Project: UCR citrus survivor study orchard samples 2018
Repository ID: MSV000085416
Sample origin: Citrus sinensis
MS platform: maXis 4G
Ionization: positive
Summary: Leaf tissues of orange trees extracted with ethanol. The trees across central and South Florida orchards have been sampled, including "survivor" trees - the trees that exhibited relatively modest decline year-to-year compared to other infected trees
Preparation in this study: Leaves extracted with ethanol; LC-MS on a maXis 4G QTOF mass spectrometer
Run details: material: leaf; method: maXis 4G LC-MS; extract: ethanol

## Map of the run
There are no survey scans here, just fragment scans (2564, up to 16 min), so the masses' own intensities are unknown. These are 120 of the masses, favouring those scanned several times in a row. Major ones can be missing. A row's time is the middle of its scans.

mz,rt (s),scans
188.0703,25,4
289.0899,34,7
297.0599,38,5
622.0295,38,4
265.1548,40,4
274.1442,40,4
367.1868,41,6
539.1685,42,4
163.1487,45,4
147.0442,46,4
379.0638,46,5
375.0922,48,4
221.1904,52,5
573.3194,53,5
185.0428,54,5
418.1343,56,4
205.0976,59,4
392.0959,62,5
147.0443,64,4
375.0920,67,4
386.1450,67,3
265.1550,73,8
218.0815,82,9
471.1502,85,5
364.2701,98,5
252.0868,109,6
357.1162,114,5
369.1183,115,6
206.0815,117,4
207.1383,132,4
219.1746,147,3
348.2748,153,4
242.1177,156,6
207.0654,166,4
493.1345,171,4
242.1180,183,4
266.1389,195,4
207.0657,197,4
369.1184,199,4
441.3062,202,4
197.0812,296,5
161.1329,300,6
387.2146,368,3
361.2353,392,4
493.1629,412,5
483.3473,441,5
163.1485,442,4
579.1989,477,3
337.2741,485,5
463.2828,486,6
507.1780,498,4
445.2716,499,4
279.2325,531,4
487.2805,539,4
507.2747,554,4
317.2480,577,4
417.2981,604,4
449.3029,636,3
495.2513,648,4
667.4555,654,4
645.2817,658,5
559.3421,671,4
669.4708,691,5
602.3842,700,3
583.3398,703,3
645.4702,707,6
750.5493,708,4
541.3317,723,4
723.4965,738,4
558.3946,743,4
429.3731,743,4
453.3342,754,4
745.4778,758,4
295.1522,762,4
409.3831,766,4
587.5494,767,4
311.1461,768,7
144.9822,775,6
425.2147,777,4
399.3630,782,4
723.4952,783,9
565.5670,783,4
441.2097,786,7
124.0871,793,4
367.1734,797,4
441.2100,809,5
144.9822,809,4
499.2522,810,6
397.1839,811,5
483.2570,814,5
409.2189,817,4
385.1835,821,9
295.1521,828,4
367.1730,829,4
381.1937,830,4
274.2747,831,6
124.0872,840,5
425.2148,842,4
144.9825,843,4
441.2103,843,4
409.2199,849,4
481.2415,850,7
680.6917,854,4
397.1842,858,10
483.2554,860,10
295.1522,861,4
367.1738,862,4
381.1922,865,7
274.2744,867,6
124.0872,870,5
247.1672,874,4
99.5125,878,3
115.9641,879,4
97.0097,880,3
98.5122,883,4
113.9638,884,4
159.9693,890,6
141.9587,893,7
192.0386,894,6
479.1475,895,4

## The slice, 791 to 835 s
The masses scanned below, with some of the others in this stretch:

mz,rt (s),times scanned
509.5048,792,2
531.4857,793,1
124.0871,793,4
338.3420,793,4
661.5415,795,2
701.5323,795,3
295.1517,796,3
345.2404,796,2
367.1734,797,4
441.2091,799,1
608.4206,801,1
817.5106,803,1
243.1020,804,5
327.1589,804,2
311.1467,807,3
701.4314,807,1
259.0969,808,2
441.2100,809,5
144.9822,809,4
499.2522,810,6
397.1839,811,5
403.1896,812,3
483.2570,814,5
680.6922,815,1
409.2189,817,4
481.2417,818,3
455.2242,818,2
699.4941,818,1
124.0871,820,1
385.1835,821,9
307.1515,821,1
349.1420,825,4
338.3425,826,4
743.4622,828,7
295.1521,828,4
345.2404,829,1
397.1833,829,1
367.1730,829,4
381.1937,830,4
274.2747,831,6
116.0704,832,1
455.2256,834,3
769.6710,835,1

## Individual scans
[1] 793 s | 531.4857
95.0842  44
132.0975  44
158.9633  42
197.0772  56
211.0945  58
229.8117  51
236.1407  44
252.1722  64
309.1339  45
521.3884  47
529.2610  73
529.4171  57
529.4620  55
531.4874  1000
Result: Composition C32H64N2NaO2+; not identified further. Another ion of the same compound would help confirm this.

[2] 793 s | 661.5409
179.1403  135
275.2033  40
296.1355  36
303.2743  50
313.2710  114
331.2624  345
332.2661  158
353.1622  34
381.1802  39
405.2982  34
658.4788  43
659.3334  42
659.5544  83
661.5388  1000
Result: Tentative composition C41H73O6+. This scan alone may not settle the call.

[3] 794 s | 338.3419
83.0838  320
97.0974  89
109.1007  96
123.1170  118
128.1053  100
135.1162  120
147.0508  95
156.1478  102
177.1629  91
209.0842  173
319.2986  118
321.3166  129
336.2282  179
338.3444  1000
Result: Precursor loses NH3 to 321.3166. Low-mass fragments fit 123.1170 C9H15+, 109.1007 C8H13+.

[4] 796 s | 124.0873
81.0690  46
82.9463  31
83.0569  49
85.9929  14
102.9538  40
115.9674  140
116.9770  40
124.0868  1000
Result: Tentative composition C6H10N3+.

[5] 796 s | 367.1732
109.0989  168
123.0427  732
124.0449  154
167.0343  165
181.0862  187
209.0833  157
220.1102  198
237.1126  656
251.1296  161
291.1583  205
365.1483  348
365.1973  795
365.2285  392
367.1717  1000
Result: Tentative composition C17H28NaO7+. This spectrum alone may not be enough to confirm it.

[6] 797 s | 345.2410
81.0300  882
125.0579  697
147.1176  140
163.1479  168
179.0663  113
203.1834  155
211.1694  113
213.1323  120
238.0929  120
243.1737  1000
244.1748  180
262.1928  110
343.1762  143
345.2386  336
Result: Tentative composition C20H34NaO3+. This scan alone may not settle the call. (p = 0.79).
Assigned peaks:
345.2386 C20H34NaO3+ (precursor)
262.1928 C17H26O2+•
243.1737 C17H23O+
211.1694 C13H23O2+
163.1479 C12H19+
147.1176 C11H15+
125.0579 C5H10NaO2+

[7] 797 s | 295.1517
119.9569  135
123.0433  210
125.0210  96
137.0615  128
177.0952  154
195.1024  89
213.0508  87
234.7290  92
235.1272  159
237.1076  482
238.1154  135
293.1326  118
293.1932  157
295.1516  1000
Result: Tentative composition C14H24NaO5+. This scan alone may not settle the call.

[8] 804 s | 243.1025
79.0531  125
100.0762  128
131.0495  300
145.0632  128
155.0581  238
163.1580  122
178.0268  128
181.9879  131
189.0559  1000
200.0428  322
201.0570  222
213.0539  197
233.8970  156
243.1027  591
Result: Composition C15H15O3+; not identified further. This scan alone may not settle the call.

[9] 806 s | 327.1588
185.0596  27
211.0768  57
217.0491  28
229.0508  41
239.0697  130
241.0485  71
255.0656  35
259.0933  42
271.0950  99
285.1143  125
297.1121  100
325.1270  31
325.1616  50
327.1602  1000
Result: Composition C20H23O4+; not identified further. This scan alone may not settle the call.

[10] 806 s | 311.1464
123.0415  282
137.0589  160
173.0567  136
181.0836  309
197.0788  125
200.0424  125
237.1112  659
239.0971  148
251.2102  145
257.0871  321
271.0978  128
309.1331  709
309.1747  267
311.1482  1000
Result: Tentative composition C14H24NaO6+. This scan alone may not settle the call.

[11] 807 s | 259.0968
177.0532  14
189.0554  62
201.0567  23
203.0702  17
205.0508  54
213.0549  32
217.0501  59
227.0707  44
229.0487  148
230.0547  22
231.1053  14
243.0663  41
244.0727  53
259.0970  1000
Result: Likely formula C15H14O4 ([M+H]+, ion C15H15O4+). (p = 0.90). Likely class: Coumarins and derivatives.
Chance of each structure for C15H14O4 [M+H]+:
Xanthoxyletin, COc1c2c(cc3oc(=O)ccc13)OC(C)(C)C=C2 0.24
5-Methoxyseselin, COc1cc2c(c3oc(=O)ccc13)C=CC(C)(C)O2 0.07
something else 0.69
Assigned peaks:
259.0970 C15H15O4+ (precursor)
244.0727 C14H12O4+•
243.0663 C14H11O4+ (loss of CH4)
227.0707 C14H11O3+ (loss of CH4O)
217.0501 C12H9O4+ (loss of C3H6)
213.0549 C13H9O3+ (loss of C2H6O)
203.0702 C12H11O3+ (loss of C3H4O)
189.0554 C11H9O3+ (loss of C4H6O)

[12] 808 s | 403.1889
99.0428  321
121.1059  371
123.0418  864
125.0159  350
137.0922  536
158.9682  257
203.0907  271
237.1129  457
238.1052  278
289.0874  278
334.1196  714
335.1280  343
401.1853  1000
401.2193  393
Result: Tentative composition C24H28NaO4+.

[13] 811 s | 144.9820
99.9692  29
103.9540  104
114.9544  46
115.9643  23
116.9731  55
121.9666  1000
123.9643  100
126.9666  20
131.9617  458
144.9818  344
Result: Likely inorganic or metal-containing ion. (p = 0.80)

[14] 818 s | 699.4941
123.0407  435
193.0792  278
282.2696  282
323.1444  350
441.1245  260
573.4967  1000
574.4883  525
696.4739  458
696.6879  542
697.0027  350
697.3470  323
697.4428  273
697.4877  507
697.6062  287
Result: Tentative composition C39H72O8P+. This scan alone may not settle the call. Some main peaks are unassigned, so the spectrum may be mixed.

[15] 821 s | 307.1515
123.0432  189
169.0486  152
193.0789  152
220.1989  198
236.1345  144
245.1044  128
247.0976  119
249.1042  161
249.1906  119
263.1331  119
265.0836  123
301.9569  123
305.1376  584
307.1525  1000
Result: Tentative composition C15H24NaO5+. This spectrum alone may not be enough to confirm it.

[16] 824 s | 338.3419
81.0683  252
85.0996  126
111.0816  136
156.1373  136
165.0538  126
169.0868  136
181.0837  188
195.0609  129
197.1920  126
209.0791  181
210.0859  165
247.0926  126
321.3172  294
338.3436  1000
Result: Tentative composition C22H44NO+.

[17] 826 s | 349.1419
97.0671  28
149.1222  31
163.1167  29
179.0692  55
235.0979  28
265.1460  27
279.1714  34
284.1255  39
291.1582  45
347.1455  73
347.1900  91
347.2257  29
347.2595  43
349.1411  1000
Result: Tentative composition C20H22NaO4+. Another ion of the same compound would help confirm this.

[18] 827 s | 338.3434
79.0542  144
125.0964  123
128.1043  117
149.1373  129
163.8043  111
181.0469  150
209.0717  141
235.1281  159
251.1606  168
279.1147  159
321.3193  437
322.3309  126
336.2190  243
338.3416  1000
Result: Tentative composition C22H44NO+. This scan alone may not settle the call.

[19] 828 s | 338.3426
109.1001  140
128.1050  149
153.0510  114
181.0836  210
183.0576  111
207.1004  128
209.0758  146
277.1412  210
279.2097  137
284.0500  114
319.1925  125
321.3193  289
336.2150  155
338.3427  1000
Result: Tentative composition C22H44NO+. This scan alone may not settle the call.

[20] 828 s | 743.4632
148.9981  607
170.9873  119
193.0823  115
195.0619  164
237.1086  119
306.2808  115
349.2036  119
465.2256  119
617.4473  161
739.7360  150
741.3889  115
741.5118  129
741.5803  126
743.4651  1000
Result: Tentative composition C41H69NaO8P+. Another ion of the same compound would help confirm this.

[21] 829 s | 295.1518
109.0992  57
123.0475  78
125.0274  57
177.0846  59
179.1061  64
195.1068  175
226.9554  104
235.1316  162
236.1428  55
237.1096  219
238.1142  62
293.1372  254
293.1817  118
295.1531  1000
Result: Tentative composition C14H24NaO5+.

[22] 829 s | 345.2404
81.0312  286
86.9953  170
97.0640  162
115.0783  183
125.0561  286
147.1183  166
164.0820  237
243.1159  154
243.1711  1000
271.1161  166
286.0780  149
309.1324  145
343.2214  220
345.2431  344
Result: Tentative composition C20H34NaO3+. This scan alone may not settle the call.

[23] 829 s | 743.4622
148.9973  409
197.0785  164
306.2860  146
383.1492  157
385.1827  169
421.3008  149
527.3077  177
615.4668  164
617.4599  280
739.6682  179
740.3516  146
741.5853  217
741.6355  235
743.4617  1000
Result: Tentative composition C41H69NaO8P+. Another ion of the same compound would help confirm this.

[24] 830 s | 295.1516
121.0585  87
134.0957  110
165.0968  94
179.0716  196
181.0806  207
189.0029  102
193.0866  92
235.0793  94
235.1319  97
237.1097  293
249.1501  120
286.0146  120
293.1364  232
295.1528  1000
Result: Tentative composition C14H24NaO5+.

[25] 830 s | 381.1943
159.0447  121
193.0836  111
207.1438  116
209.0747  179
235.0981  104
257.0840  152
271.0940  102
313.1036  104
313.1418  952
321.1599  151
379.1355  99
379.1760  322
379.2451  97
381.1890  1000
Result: No annotation.

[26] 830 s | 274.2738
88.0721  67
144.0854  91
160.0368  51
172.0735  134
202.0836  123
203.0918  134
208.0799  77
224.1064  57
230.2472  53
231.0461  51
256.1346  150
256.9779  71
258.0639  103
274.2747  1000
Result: Composition C16H36NO2+; not identified further. This scan alone may not settle the call.

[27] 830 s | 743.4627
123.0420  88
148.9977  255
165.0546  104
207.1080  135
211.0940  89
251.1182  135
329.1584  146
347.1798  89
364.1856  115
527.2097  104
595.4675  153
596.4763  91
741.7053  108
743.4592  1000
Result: Tentative composition C41H69NaO8P+. Another ion of the same compound would help confirm this.

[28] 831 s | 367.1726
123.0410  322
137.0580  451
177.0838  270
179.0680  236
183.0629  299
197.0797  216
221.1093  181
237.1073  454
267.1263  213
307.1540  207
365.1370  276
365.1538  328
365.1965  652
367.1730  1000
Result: Tentative composition C17H28NaO7+. This spectrum alone may not be enough to confirm it.

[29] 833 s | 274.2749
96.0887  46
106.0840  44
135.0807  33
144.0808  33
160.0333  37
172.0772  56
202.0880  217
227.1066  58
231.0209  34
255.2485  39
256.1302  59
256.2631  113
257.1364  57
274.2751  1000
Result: Composition C16H36NO2+; not identified further. This scan alone may not settle the call.

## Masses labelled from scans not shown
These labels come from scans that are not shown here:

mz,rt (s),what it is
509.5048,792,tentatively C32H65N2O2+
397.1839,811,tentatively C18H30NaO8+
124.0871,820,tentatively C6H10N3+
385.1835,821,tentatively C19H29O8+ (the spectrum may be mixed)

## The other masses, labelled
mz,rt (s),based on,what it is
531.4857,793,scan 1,probably C32H64N2NaO2+
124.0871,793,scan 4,tentatively C6H10N3+
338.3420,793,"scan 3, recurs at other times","no label (perhaps background, or a peak's tail)"
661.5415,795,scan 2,tentatively C41H73O6+
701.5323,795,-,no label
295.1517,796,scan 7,tentatively C14H24NaO5+
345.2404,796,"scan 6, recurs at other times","tentatively C20H34NaO3+ (perhaps background, or a peak's tail)"
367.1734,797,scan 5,tentatively C17H28NaO7+
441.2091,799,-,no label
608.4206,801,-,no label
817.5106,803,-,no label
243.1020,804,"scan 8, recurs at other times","probably C15H15O3+ (perhaps background, or a peak's tail)"
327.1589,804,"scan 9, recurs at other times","probably C20H23O4+ (perhaps background, or a peak's tail)"
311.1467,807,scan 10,tentatively C14H24NaO6+
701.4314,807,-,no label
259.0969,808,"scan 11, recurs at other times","probably C15H14O4 [M+H]+ (perhaps background, or a peak's tail)"
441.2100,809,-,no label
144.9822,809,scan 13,probably an inorganic or metal-containing ion
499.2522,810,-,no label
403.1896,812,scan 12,tentatively C24H28NaO4+
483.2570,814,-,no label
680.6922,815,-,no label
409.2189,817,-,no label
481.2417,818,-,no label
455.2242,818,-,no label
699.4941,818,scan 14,tentatively C39H72O8P+ (the spectrum may be mixed)
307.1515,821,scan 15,tentatively C15H24NaO5+
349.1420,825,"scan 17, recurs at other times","tentatively C20H22NaO4+ (perhaps background, or a peak's tail)"
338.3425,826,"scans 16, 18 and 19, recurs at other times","tentatively C22H44NO+ (perhaps background, or a peak's tail)"
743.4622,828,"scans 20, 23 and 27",tentatively C41H69NaO8P+
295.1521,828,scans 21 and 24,tentatively C14H24NaO5+
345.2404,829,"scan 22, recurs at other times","tentatively C20H34NaO3+ (perhaps background, or a peak's tail)"
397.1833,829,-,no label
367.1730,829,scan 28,tentatively C17H28NaO7+
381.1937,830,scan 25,no label
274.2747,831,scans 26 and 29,probably C16H36NO2+
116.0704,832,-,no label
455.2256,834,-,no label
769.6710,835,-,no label